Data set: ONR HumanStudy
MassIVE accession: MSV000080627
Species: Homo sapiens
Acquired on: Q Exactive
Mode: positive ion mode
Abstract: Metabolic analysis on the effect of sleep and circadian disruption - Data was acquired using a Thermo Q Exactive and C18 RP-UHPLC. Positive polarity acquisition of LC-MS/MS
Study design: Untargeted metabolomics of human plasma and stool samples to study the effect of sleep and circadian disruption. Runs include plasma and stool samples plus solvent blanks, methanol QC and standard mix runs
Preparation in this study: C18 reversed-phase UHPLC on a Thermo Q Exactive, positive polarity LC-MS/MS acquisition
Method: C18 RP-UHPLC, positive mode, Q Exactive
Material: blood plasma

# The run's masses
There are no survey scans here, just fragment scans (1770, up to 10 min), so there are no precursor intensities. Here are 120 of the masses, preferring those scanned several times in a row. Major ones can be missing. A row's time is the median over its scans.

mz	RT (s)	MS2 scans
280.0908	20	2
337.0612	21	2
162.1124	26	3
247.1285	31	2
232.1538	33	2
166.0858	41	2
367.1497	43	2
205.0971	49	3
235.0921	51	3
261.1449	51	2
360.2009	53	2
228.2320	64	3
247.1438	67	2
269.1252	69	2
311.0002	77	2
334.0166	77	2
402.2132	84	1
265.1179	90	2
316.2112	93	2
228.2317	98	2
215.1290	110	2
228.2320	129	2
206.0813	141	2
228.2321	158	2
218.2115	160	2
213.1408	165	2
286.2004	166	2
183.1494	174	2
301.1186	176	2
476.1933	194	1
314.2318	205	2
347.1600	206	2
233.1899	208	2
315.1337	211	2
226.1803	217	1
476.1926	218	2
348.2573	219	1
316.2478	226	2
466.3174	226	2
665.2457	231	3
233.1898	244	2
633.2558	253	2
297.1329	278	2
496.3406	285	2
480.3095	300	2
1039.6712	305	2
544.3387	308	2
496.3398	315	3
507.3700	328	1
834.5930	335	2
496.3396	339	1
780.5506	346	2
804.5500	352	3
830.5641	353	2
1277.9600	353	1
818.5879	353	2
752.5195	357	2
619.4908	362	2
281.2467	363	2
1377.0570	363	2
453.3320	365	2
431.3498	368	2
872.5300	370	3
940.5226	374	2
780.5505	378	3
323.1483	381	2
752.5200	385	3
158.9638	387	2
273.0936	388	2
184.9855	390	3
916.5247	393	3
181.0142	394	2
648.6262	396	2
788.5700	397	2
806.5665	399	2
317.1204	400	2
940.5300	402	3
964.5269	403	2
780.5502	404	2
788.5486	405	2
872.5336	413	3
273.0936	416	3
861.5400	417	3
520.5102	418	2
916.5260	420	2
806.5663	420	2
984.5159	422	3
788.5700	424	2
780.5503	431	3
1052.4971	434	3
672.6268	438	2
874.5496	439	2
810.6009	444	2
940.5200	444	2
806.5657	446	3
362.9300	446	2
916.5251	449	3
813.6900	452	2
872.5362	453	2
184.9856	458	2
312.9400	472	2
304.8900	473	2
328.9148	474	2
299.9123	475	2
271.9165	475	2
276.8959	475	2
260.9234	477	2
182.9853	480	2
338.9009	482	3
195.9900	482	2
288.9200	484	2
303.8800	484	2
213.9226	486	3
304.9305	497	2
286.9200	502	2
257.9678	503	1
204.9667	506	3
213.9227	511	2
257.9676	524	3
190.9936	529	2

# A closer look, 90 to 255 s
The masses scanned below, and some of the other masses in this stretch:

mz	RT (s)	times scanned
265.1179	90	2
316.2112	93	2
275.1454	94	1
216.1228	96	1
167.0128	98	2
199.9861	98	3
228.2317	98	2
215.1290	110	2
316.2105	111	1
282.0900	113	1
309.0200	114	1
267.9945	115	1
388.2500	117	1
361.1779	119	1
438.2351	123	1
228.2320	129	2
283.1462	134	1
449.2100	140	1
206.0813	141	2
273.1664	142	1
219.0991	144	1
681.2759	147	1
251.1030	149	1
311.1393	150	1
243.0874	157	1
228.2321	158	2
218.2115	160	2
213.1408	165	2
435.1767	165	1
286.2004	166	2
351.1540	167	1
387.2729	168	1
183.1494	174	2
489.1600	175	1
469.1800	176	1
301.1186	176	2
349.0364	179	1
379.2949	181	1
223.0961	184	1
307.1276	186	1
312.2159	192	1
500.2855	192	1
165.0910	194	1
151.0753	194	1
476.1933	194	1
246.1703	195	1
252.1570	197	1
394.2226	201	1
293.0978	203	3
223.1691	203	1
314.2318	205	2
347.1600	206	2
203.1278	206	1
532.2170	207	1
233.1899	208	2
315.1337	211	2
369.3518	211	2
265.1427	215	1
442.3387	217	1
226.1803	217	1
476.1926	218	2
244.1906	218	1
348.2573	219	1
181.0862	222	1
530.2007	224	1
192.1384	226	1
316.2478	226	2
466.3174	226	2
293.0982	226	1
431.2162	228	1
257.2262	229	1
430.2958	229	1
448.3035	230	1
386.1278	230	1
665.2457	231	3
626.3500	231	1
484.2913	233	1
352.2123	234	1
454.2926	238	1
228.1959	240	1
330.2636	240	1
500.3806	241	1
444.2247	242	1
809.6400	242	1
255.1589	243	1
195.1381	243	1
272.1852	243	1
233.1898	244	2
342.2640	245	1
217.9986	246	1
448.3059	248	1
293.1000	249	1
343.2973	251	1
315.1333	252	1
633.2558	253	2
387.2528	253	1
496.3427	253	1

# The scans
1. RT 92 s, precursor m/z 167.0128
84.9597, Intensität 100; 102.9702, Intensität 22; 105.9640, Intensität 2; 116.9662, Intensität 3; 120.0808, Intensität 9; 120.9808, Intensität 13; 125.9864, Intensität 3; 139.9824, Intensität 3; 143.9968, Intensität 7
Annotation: Likely inorganic or metal-containing ion.

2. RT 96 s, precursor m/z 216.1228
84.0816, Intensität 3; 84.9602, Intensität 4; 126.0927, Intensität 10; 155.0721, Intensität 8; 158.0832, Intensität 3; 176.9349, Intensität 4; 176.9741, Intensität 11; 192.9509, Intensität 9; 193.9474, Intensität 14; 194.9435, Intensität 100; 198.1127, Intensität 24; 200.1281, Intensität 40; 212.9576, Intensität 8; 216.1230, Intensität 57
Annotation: Ion formula probably C10H18NO4+. A better scan would help confirm this. Some main peaks are unassigned, so the spectrum may be mixed.

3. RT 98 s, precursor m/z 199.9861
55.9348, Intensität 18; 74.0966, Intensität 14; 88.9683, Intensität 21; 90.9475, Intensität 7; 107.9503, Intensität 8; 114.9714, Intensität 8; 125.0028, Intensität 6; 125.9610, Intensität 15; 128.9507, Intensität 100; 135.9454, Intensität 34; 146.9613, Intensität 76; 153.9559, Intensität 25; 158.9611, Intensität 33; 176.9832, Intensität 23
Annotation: Likely inorganic or metal-containing ion.

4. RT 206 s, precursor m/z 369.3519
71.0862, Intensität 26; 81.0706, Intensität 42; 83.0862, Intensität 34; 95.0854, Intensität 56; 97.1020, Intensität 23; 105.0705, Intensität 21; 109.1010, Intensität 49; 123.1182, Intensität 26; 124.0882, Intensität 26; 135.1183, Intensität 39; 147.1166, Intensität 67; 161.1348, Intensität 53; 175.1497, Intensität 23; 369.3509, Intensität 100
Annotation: Composition C27H45+; not identified further.
Assigned peaks:
  369.3509 C27H45+ (precursor)
  147.1166 C11H15+
  109.1010 C8H13+
  105.0705 C8H9+
  97.1020 C7H13+
  95.0854 C7H11+
  83.0862 C6H11+
  81.0706 C6H9+
  71.0862 C5H11+
Structure candidates, most likely first:
  Cholestan-3-One, CC(C)CCCC(C)C1CCC2C3CCC4CC(=O)CCC4(C)C3CCC12C as [M+H-H2O]+, p=0.18
  5-beta-cholestan-3-beta,6-beta-diol, CC(C)CCCC(C)C1CCC2C3CC(O)C4CC(O)CCC4(C)C3CCC12C as [M+H-2H2O]+, p=0.07
  5beta-cholestane-3alpha,7alpha-diol, CC(C)CCCC(C)C1CCC2C3C(O)CC4CC(O)CCC4(C)C3CCC12C as [M+H-2H2O]+, p=0.06
  5alpha-Hydroxycholesterol, CC(C)CCCC(C)C1CCC2C3CCC4(O)CC(O)CCC4(C)C3CCC12C as [M+H-2H2O]+, p=0.06
  CC(C)CCCC(C)C1CCC2C3CCC4CC(O)CC(O)C4(C)C3CCC12C as [M+H-2H2O]+, p=0.05
  not listed, p=0.58

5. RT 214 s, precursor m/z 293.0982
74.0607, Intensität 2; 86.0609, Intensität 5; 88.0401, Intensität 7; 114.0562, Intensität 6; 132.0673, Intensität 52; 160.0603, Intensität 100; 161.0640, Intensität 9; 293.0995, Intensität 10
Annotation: Putatively EDTA (C10H16N2O8, [M+H]+): O=C(O)CN(CCN(CC(=O)O)CC(=O)O)CC(=O)O.
Assigned peaks:
  293.0995 C10H17N2O8+ (precursor)
  160.0603 C6H10NO4+ from *CCN(CC(=O)O)CC(=O)O
  132.0673 C8H8N2+•
  88.0401 C3H6NO2+
  86.0609 C4H8NO+
  74.0607 C3H8NO+

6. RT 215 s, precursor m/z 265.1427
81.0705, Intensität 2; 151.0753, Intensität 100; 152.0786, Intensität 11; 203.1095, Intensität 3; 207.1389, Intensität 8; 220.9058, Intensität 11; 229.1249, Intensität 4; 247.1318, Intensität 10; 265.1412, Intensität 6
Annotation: Level 2: Gamma-CEHC | C15H20O4 | [M+H]+ | Cc1c(O)cc2c(c1C)OC(C)(CCC(=O)O)CC2.
Assigned peaks:
  265.1412 C15H21O4+ (precursor)
  247.1318 C15H19O3+
  151.0753 C9H11O2+

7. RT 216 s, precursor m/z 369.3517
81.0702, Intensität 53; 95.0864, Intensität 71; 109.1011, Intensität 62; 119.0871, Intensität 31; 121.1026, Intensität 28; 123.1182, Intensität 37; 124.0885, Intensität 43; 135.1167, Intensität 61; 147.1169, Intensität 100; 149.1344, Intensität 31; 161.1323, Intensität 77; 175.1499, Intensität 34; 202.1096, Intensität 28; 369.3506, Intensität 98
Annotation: Composition C27H45+; not identified further.
Assigned peaks:
  369.3506 C27H45+ (precursor)
  161.1323 C12H17+
  147.1169 C11H15+
  135.1167 C10H15+
  109.1011 C8H13+
  95.0864 C7H11+
  81.0702 C6H9+

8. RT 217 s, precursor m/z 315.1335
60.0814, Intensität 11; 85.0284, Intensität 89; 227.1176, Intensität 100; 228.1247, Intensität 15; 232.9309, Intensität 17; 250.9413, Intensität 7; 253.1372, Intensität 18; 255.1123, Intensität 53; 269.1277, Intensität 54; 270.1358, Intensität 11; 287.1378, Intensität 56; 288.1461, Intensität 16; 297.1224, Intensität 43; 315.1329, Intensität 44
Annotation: Likely formula C17H18N2O4 ([M+H]+, ion C17H19N2O4+).
Assigned peaks:
  315.1329 C17H19N2O4+ (precursor)
  297.1224 C17H17N2O3+
  287.1378 C16H19N2O3+
  270.1358 C16H18N2O2+•
  269.1277 C16H17N2O2+
  255.1123 C15H15N2O2+
  228.1247 C14H16N2O+•
  227.1176 C14H15N2O+
  85.0284 C4H5O2+
  60.0814 C3H10N+
Structure candidates for C17H18N2O4 [M+H]+, most likely first:
  C=CC1=C(C)C(=O)NC1=Cc1[nH]c(C=O)c(CCC(=O)O)c1C, p=0.12
  C=CC1=C(C)C(=Cc2[nH]c(C=O)c(CCC(=O)O)c2C)NC1=O, p=0.11
  not listed, p=0.77

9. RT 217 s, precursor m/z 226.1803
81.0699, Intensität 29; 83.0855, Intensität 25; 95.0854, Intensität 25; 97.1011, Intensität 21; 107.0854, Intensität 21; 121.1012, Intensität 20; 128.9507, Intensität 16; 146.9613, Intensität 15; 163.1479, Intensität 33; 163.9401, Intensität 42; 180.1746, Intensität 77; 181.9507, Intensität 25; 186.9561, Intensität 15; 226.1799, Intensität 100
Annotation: Composition C13H24NO2+; not identified further.
Assigned peaks:
  226.1799 C13H24NO2+ (precursor)
  180.1746 C12H22N+
  163.1479 C12H19+
  121.1012 C9H13+
  107.0854 C8H11+
  97.1011 C7H13+
  95.0854 C7H11+
  83.0855 C6H11+
  81.0699 C6H9+

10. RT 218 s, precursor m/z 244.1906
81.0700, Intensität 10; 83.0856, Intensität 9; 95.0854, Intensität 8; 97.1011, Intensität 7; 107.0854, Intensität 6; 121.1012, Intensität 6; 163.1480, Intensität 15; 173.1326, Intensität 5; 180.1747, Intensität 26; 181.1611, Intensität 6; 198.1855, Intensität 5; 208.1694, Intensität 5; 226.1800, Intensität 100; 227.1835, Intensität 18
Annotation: Likely formula C13H25NO3 ([M+H]+, ion C13H26NO3+).
Assigned peaks:
  226.1800 C13H24NO2+
  208.1694 C13H22NO+
  198.1855 C12H24NO+
  180.1747 C12H22N+
  173.1326 C13H17+
  163.1480 C12H19+
  121.1012 C9H13+
  107.0854 C8H11+
  97.1011 C7H13+
  95.0854 C7H11+
  83.0856 C6H11+
  81.0700 C6H9+
Structure candidates for C13H25NO3 [M+H]+, most likely first:
  13-amino-13-oxotridecanoic acid, NC(=O)CCCCCCCCCCCC(=O)O (in silico), p=0.21
  not listed, p=0.79

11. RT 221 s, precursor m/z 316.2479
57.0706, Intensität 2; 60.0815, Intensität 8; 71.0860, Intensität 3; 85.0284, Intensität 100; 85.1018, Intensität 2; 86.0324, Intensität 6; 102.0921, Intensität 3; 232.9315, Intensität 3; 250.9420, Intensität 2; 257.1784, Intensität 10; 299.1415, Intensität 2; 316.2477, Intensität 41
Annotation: Lipid CAR 10:0 (C17H33NO4, [M+H]+), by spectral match.
Assigned peaks:
  316.2477 C17H34NO4+ (precursor)
  85.0284 C4H5O2+
  71.0860 C5H11+
  60.0815 C3H10N+
  57.0706 C4H9+

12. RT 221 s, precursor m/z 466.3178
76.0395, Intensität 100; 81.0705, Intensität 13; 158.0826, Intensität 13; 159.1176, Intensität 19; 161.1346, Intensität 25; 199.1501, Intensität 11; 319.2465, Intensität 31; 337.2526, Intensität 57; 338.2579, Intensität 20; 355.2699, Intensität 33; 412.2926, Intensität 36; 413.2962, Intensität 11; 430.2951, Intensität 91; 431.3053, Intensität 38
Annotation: [M+H]+ of C26H43NO6. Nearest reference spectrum glycohyocholic acid, CC(CCC(=O)NCC(=O)O)C1CCC2C3C(O)C(O)C4CC(O)CCC4(C)C3CCC12C; the fit is partial, so an isomer is as likely. Alternative with the same formula: glycocholic acid (CC(CCC(=O)NCC(=O)O)C1CCC2C3C(O)CC4CC(O)CCC4(C)C3CC(O)C12C).
Assigned peaks:
  337.2526 C24H33O+
  319.2465 C17H35O5+
  159.1176 C12H15+
  81.0705 C6H9+
  76.0395 C2H6NO2+

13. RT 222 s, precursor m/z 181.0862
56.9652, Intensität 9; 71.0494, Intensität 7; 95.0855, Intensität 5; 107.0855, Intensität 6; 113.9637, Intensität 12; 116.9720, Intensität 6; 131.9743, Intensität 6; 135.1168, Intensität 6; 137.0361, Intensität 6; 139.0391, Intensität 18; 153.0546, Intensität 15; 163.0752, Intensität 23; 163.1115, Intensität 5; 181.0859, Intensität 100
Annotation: Composition C10H13O3+; not identified further.
Assigned peaks:
  181.0859 C10H13O3+ (precursor)
  163.0752 C10H11O2+
  153.0546 C8H9O3+
  139.0391 C7H7O3+
  107.0855 C8H11+
  95.0855 C7H11+
  71.0494 C4H7O+
Structure candidates for C10H12O3 [M+H]+, most likely first:
  1-(2,4-Dihydroxyphenyl)-1-butanone, CCCC(=O)c1ccc(O)cc1O, p=0.17
  4-hydroxy-6-pent-4-enylpyran-2-one, C=CCCCc1cc(O)cc(=O)o1, p=0.04
  not listed, p=0.79

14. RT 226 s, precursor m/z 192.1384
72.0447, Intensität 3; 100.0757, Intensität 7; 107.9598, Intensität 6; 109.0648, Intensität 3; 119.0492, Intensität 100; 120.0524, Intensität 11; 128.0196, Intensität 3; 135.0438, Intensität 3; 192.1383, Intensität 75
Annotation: Composition C12H18NO+; not identified further.
Assigned peaks:
  192.1383 C12H18NO+ (precursor)
  119.0492 C8H7O+
  100.0757 C5H10NO+

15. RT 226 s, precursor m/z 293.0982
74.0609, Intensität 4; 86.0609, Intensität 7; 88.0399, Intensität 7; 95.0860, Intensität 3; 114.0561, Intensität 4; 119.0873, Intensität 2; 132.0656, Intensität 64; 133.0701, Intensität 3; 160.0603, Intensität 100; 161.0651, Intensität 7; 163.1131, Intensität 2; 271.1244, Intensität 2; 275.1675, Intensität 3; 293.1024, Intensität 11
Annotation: Level 2: EDTA | C10H16N2O8 | [M+H]+ | O=C(O)CN(CCN(CC(=O)O)CC(=O)O)CC(=O)O.
Assigned peaks:
  160.0603 C6H10NO4+ from *CCN(CC(=O)O)CC(=O)O
  132.0656 C5H10NO3+
  88.0399 C3H6NO2+
  86.0609 C4H8NO+
  74.0609 C3H8NO+

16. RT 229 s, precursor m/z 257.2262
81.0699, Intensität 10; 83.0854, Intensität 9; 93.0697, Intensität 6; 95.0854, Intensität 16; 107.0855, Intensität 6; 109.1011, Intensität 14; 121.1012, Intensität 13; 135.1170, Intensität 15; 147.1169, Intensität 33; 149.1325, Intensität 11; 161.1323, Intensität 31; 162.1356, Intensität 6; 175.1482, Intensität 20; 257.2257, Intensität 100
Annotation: Composition C19H29+; not identified further.
Assigned peaks:
  257.2257 C19H29+ (precursor)
  175.1482 C13H19+
  161.1323 C12H17+
  149.1325 C11H17+
  147.1169 C11H15+
  135.1170 C10H15+
  121.1012 C9H13+
  109.1011 C8H13+
  107.0855 C8H11+
  95.0854 C7H11+
  93.0697 C7H9+
  83.0854 C6H11+
  81.0699 C6H9+
Structure candidates, most likely first:
  Androstane-3,17-diol, CC12CCC3C(CCC4CC(O)CCC43C)C1CCC2O as [M+H-2H2O]+, p=0.15
  CC12CCCC1C1CC=C3CC(O)CCC3(C)C1CC2 as [M+H-H2O]+, p=0.09
  CC12CCCC=C1CCC1C2CCC2(C)C(O)CCC12 as [M+H-H2O]+, p=0.09
  not listed, p=0.67

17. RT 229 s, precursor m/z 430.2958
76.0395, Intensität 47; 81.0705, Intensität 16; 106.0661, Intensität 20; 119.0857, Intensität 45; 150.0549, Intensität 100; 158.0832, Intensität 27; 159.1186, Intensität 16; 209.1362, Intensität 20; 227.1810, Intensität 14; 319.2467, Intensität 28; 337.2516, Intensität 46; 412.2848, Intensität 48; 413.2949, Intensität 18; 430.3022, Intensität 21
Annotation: Elutes with scan 12, and the two masses fit one molecule, C26H43NO6, as [M+H]+ there and [M+H-2H2O]+ here. The ion is then C26H40NO4+.
Assigned peaks:
  413.2949 C26H39NO3+•
  412.2848 C26H38NO3+
  337.2516 C24H33O+
  150.0549 C8H8NO2+
  119.0857 C9H11+
  106.0661 C7H8N+
  81.0705 C6H9+
  76.0395 C2H6NO2+

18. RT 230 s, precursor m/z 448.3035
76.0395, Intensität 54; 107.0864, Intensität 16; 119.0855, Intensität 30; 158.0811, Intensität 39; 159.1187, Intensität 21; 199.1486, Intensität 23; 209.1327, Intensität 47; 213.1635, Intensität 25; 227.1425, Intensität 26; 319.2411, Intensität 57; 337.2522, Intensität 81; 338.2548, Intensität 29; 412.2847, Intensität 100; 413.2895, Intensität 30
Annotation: Elutes with scan 12, and the two masses fit one molecule, C26H43NO6, as [M+H]+ there and [M+H-H2O]+ here. Without that clue: Neutral formula C26H43NO6 ([M+H-H2O]+); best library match glycocholic acid, SMILES C12CC(O)CCC1(C)C1CC(O)C3(C)C(C(C)CCC(=O)NCC(=O)O)CCC3C1C(O)C2.
Assigned peaks:
  412.2847 C26H38NO3+
  337.2522 C24H33O+
  319.2411 C24H31+
  227.1425 C16H19O+
  213.1635 C16H21+
  209.1327 C16H17+
  199.1486 C15H19+
  158.0811 C7H12NO3+ from *C(C)CCC(=O)NCC(=O)O
  119.0855 C9H11+
  107.0864 C8H11+
  76.0395 C2H6NO2+

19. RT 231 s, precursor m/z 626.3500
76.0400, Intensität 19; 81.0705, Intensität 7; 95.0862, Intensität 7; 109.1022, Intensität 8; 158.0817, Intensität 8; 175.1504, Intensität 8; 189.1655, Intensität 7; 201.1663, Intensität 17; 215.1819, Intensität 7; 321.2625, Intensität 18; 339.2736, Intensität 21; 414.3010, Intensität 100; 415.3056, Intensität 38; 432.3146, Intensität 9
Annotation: Likely formula C32H51NO11 ([M+H]+, ion C32H52NO11+).
Assigned peaks:
  414.3010 C26H40NO3+
  321.2625 C17H37O5+
  158.0817 C7H12NO3+
  109.1022 C8H13+
  95.0862 C7H11+
  81.0705 C6H9+
  76.0400 C2H6NO2+
Structure candidates for C32H51NO11 [M+H]+, most likely first:
  Glycochenodeoxycholic acid 3-glucuronide, CC(CCC(=O)NCC(=O)O)C1CCC2C3C(O)CC4CC(OC5OC(C(=O)O)C(O)C(O)C5O)CCC4(C)C3CCC12C, p=0.18
  CC(CCC(=O)NCC(=O)O)C1CCC2C3CCC4CC(OC5OC(C(=O)O)C(O)C(O)C5O)CCC4(C)C3CC(O)C12C (in silico), p=0.04
  not listed, p=0.78

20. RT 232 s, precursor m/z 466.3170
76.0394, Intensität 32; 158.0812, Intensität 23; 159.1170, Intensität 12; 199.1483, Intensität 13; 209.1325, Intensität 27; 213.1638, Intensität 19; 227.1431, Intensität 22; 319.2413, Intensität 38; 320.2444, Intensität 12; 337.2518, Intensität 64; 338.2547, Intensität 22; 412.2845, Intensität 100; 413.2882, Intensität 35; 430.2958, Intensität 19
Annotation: Comes out with scan 18, and the two masses fit one molecule, C26H43NO6, as [M+H-H2O]+ there and [M+H]+ here. Level 2: glycocholic acid | C26H43NO6 | [M+H]+ | CC(CCC(=O)NCC(=O)O)C1CCC2C3C(O)CC4CC(O)CCC4(C)C3CC(O)C12C.
Assigned peaks:
  430.2958 C26H40NO4+
  412.2845 C26H38NO3+
  337.2518 C24H33O+
  319.2413 C24H31+
  227.1431 C16H19O+
  213.1638 C16H21+
  209.1325 C16H17+
  199.1483 C15H19+
  159.1170 C12H15+
  158.0812 C7H12NO3+ from *C(C)CCC(=O)NCC(=O)O
  76.0394 C2H6NO2+

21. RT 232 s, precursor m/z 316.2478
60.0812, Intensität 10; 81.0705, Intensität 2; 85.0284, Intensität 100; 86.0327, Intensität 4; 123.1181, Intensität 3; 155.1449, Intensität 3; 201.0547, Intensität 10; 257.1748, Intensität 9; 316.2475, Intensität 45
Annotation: [M+H]+ of CAR 10:0, C17H33NO4; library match, given at the level the spectrum supports. The spectrum gives chain length, not branching or attachment site.
Assigned peaks:
  316.2475 C17H34NO4+ (precursor)
  257.1748 C14H25O4+
  85.0284 C4H5O2+
  81.0705 C6H9+
  60.0812 C3H10N+

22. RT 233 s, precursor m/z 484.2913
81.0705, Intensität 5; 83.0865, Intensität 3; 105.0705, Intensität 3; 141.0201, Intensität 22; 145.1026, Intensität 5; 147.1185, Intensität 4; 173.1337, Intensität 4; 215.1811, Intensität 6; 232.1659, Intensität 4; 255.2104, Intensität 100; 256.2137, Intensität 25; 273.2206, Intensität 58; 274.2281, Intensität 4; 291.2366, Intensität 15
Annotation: Composition C25H42NO8+; not identified further.
Assigned peaks:
  273.2206 C19H29O+
  255.2104 C19H27+
  81.0705 C6H9+

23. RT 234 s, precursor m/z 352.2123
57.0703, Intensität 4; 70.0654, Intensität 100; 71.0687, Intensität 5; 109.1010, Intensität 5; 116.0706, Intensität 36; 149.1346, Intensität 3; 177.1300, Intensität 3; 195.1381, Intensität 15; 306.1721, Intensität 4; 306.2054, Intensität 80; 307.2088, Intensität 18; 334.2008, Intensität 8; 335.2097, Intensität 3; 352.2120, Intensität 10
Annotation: Likely formula C19H29NO5 ([M+H]+, ion C19H30NO5+). Likely class: Carboxylic acids and derivatives.
Assigned peaks:
  352.2120 C19H30NO5+ (precursor)
  334.2008 C19H28NO4+
  306.2054 C18H28NO3+
  195.1381 C12H19O2+
  116.0706 C5H10NO2+
  109.1010 C8H13+
  70.0654 C4H8N+

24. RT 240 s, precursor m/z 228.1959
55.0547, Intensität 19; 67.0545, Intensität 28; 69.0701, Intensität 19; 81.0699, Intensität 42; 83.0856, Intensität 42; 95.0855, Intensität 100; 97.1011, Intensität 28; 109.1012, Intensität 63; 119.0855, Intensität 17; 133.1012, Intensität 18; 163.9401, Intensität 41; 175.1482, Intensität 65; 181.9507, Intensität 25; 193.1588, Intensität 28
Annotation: Composition C13H26NO2+; not identified further.
Assigned peaks:
  193.1588 C13H21O+
  175.1482 C13H19+
  133.1012 C10H13+
  119.0855 C9H11+
  109.1012 C8H13+
  97.1011 C7H13+
  95.0855 C7H11+
  83.0856 C6H11+
  81.0699 C6H9+
  69.0701 C5H9+
  67.0545 C5H7+
  55.0547 C4H7+

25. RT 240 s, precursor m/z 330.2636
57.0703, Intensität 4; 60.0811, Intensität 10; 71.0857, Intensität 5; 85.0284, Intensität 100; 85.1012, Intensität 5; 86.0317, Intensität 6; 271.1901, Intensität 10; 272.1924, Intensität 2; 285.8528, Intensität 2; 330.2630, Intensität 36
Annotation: acylcarnitine; CAR 11:0; C18H35NO4; [M+H]+. The spectrum gives chain length, not branching or attachment site.
Assigned peaks:
  330.2630 C18H36NO4+ (precursor)
  271.1901 C15H27O4+
  85.1012 C6H13+
  85.0284 C4H5O2+
  71.0857 C5H11+
  60.0811 C3H10N+
  57.0703 C4H9+

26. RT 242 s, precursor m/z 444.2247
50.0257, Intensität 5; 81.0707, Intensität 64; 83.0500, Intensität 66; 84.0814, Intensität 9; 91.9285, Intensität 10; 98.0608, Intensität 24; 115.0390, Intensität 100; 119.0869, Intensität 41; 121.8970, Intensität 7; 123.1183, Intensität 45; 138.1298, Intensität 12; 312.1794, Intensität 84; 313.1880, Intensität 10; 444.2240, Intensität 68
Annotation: Ranked ion formulas (unconfirmed): C21H34NO9+ 0.09. Low-mass fragments fit 115.0390 C5H7O3+, 98.0608 C5H8NO+, 84.0814 C5H10N+, 83.0500 C5H7O+, 81.0707 C6H9+.

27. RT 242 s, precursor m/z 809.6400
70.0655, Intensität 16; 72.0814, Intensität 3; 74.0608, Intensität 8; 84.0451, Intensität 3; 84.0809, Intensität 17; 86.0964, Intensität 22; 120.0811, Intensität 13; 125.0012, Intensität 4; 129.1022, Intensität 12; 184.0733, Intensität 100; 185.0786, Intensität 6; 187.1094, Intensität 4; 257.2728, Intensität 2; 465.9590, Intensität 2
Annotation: Low-mass fragments fit 120.0811 C8H10N+, 86.0964 C5H12N+, 84.0809 C5H10N+, 74.0608 C3H8NO+, 70.0655 C4H8N+. Often a marker: 84.0809 (lysine or pipecolate immonium), 70.0655 (proline immonium); isomers are possible.

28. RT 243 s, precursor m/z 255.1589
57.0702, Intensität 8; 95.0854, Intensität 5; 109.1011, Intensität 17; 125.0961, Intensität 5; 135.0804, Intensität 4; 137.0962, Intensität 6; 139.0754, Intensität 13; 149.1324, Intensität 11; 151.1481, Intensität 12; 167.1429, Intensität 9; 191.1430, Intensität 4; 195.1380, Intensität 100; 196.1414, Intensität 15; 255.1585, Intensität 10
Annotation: Likely formula C14H22O4 ([M+H]+, ion C14H23O4+).
Assigned peaks:
  255.1585 C14H23O4+ (precursor)
  195.1380 C12H19O2+
  191.1430 C13H19O+
  167.1429 C11H19O+
  151.1481 C11H19+
  149.1324 C11H17+
  139.0754 C8H11O2+
  137.0962 C9H13O+
  125.0961 C8H13O+
  109.1011 C8H13+
  95.0854 C7H11+
  57.0702 C4H9+

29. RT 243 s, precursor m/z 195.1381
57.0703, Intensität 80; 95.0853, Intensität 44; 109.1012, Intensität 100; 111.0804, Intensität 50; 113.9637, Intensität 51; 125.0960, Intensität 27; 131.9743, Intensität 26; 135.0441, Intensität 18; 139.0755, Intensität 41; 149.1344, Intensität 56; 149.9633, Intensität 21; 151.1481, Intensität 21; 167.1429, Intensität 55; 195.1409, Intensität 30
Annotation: Composition C12H19O2+; not identified further.
Assigned peaks:
  167.1429 C11H19O+
  151.1481 C11H19+
  139.0755 C8H11O2+
  125.0960 C8H13O+
  111.0804 C7H11O+
  109.1012 C8H13+
  95.0853 C7H11+
  57.0703 C4H9+

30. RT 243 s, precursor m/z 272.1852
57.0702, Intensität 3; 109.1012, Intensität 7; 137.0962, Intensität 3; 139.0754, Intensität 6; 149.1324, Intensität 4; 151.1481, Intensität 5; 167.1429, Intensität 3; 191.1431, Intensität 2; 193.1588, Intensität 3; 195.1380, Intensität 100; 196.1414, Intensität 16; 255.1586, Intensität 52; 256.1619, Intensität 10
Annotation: Elutes with scan 28, and the two masses fit one molecule, C14H22O4, as [M+H]+ there and [M+NH4]+ here. The ion is then C14H26NO4+.
Assigned peaks:
  255.1586 C14H23O4+
  195.1380 C12H19O2+
  151.1481 C11H19+
  149.1324 C11H17+
  139.0754 C8H11O2+
  109.1012 C8H13+

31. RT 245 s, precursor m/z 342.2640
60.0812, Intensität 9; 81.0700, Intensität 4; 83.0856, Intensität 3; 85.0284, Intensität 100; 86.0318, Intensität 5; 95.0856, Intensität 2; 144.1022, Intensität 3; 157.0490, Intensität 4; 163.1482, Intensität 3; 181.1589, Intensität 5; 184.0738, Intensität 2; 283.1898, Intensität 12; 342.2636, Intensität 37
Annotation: acylcarnitine; CAR 12:1; C19H35NO4; [M+H]+.
Assigned peaks:
  342.2636 C19H36NO4+ (precursor)
  283.1898 C16H27O4+
  181.1589 C12H21O+
  85.0284 C4H5O2+
  81.0700 C6H9+
  60.0812 C3H10N+

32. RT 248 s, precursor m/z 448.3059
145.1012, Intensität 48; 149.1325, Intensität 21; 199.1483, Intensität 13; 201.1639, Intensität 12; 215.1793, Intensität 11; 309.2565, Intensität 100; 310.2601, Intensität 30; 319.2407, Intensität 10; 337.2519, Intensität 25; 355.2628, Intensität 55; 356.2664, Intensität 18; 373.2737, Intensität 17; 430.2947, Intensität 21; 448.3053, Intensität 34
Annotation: Composition C26H42NO5+; not identified further. Likely class: Steroids and steroid derivatives.
Assigned peaks:
  448.3053 C26H42NO5+ (precursor)
  430.2947 C26H40NO4+
  373.2737 C24H37O3+
  355.2628 C24H35O2+
  337.2519 C24H33O+
  319.2407 C24H31+
  309.2565 C23H33+
  215.1793 C16H23+
  201.1639 C15H21+
  199.1483 C15H19+
  149.1325 C11H17+
  145.1012 C11H13+

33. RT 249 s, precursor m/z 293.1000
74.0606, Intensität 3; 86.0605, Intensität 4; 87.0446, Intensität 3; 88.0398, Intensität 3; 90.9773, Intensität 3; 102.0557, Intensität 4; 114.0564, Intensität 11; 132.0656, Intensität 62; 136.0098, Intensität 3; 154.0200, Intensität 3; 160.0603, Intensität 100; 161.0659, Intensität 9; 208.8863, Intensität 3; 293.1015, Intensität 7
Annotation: C10H16N2O8, seen as [M+H]+. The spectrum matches EDTA, O=C(O)CN(CCN(CC(=O)O)CC(=O)O)CC(=O)O (MSI level 2).
Assigned peaks:
  160.0603 C6H10NO4+ from *CCN(CC(=O)O)CC(=O)O
  132.0656 C5H10NO3+
  102.0557 C4H8NO2+
  88.0398 C3H6NO2+
  86.0605 C4H8NO+
  74.0606 C3H8NO+

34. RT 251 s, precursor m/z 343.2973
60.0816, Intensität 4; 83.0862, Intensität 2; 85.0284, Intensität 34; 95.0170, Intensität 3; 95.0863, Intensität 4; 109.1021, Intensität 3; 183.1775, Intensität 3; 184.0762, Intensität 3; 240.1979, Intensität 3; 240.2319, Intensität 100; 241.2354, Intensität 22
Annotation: [M]+ of C19H39N2O3: Lauramidopropyl betaine, CCCCCCCCCCCC(=O)NCCC[N+](C)(C)CC(=O)[O-], or an isomer much like it.
Assigned peaks:
  240.2319 C15H30NO+
  85.0284 C4H5O2+

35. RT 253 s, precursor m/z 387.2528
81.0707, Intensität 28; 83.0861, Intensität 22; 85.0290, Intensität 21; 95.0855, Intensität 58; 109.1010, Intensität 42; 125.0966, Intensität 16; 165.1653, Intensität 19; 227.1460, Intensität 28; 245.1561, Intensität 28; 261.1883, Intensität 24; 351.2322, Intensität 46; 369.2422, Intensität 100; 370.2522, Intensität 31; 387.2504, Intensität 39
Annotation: Ion formula probably C24H35O4+.
Assigned peaks:
  387.2504 C24H35O4+ (precursor)
  370.2522 C24H34O3+•
  369.2422 C24H33O3+
  351.2322 C24H31O2+
  125.0966 C8H13O+
  109.1010 C8H13+
  95.0855 C7H11+
  85.0290 C4H5O2+
  83.0861 C6H11+
  81.0707 C6H9+
Structure candidates, most likely first:
  CC(CCC(=O)O)C1CCC2C3C(=O)C(O)C4CC(O)CCC4(C)C3CC(O)C12C as [M+H-2H2O]+, p=0.07
  7alpha,12alpha-dihydroxy-3-oxochol-4-en-24-oate, CC(CCC(=O)O)C1CCC2C3C(O)CC4=CC(=O)CCC4(C)C3CC(O)C12C as [M+H-H2O]+, p=0.06
  CC(CCC(=O)O)C1CCC2C3C(O)CC4CC(O)CCC4(C)C3C(=O)C(O)C12C as [M+H-2H2O]+, p=0.03
  not listed, p=0.84

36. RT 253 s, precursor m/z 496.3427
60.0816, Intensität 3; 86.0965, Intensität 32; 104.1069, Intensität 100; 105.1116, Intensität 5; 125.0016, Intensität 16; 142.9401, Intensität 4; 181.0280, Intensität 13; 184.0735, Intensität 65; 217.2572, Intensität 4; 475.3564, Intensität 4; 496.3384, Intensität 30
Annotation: [M+H]+ of LPC 16:0, C24H50NO7P; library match, given at the level the spectrum supports.
Assigned peaks:
  496.3384 C24H51NO7P+ (precursor)
  184.0735 C5H15NO4P+
  104.1069 C5H14NO+
  86.0965 C5H12N+
  60.0816 C3H10N+

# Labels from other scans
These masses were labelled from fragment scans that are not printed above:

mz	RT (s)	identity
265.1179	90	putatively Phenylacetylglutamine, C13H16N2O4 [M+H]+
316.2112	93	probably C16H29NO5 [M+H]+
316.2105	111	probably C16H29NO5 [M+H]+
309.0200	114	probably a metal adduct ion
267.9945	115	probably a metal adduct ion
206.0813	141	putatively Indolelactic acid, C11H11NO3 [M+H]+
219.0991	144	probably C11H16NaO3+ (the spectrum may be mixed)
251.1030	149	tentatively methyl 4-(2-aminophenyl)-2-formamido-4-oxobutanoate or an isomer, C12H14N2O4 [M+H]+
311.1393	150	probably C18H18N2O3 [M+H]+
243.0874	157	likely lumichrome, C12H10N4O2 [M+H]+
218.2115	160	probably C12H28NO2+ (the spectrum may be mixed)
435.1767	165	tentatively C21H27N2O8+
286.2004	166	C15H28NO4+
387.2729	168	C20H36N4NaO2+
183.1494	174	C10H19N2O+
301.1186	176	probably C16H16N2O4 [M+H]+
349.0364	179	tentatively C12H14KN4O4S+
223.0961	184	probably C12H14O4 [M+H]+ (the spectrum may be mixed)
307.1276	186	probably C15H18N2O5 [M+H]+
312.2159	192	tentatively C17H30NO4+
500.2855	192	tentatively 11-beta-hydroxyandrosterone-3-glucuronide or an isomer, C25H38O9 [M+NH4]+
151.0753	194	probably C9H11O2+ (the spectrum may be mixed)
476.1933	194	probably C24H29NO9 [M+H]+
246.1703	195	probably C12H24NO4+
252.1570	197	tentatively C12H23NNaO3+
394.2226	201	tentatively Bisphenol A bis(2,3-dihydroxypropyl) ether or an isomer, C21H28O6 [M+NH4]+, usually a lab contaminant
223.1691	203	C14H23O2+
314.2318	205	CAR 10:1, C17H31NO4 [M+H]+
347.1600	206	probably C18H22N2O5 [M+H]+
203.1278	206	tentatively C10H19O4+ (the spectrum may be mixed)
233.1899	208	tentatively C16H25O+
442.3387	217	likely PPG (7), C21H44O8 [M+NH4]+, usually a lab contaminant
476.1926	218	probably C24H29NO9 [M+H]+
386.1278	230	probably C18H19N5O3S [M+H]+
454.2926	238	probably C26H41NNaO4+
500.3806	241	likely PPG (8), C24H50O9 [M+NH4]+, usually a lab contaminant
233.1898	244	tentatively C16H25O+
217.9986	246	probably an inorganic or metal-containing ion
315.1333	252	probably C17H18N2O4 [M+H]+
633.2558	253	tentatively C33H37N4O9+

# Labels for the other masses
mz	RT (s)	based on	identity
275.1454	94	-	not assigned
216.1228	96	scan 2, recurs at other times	tentatively C10H18NO4+ (the spectrum may be mixed) (perhaps background, or a peak's tail)
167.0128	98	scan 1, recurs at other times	probably an inorganic or metal-containing ion (perhaps background, or a peak's tail)
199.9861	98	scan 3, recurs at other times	probably an inorganic or metal-containing ion (perhaps background, or a peak's tail)
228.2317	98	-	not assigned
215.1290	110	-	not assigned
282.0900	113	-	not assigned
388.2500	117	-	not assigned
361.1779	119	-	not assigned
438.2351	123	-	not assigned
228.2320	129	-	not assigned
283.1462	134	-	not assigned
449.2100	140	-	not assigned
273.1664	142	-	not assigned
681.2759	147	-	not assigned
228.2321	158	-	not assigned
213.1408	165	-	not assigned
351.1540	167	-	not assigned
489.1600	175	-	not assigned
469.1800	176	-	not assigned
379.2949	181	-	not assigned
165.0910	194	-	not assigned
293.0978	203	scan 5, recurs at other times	putatively EDTA, C10H16N2O8 [M+H]+, usually a lab contaminant (perhaps background, or a peak's tail)
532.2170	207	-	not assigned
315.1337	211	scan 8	probably C17H18N2O4 [M+H]+
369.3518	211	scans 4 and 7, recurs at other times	C27H45+ (perhaps background, or a peak's tail)
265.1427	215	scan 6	putatively Gamma-CEHC, C15H20O4 [M+H]+
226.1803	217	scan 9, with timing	probably [M+H-H2O]+ of the molecule that gives 244.1906 (C13H25NO3)
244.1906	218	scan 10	probably C13H25NO3 [M+H]+
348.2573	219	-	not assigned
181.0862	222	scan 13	C10H13O3+
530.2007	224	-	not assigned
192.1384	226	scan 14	C12H18NO+
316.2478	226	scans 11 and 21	putatively CAR 10:0, C17H33NO4 [M+H]+
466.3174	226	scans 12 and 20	putatively glycocholic acid, C26H43NO6 [M+H]+
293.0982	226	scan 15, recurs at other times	putatively EDTA, C10H16N2O8 [M+H]+, usually a lab contaminant (perhaps background, or a peak's tail)
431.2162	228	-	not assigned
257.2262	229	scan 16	C19H29+
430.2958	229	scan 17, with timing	probably [M+H-2H2O]+ of the molecule that gives 466.3174 (putatively glycocholic acid)
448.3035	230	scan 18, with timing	probably [M+H-H2O]+ of the molecule that gives 466.3174 (putatively glycocholic acid)
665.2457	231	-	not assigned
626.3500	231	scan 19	probably C32H51NO11 [M+H]+
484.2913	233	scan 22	C25H42NO8+
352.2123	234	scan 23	probably C19H29NO5 [M+H]+
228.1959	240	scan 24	C13H26NO2+
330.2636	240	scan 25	CAR 11:0, C18H35NO4 [M+H]+
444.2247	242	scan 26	not assigned
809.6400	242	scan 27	not assigned
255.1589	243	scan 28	probably C14H22O4 [M+H]+
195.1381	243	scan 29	C12H19O2+
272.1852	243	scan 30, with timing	probably [M+NH4]+ of the molecule that gives 255.1589 (C14H22O4)
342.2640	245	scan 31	CAR 12:1, C19H35NO4 [M+H]+
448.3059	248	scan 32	C26H42NO5+
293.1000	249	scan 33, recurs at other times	putatively EDTA, C10H16N2O8 [M+H]+, usually a lab contaminant (perhaps background, or a peak's tail)
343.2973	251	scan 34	Lauramidopropyl betaine or an isomer, C19H39N2O3 [M]+, usually a lab contaminant
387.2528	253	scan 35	tentatively C24H35O4+
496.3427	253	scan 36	putatively LPC 16:0, C24H50NO7P [M+H]+

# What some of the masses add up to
- At 218 s, 2 masses probably come from one molecule, C13H25NO3: 244.1906 [M+H]+ and 226.1803 [M+H-H2O]+.
- At 226 s, 3 masses probably come from one molecule, putatively glycocholic acid (C26H43NO6): 466.3174 [M+H]+, 448.3035 [M+H-H2O]+ and 430.2958 [M+H-2H2O]+.
- At 243 s, 2 masses probably come from one molecule, C14H22O4: 255.1589 [M+H]+ and 272.1852 [M+NH4]+.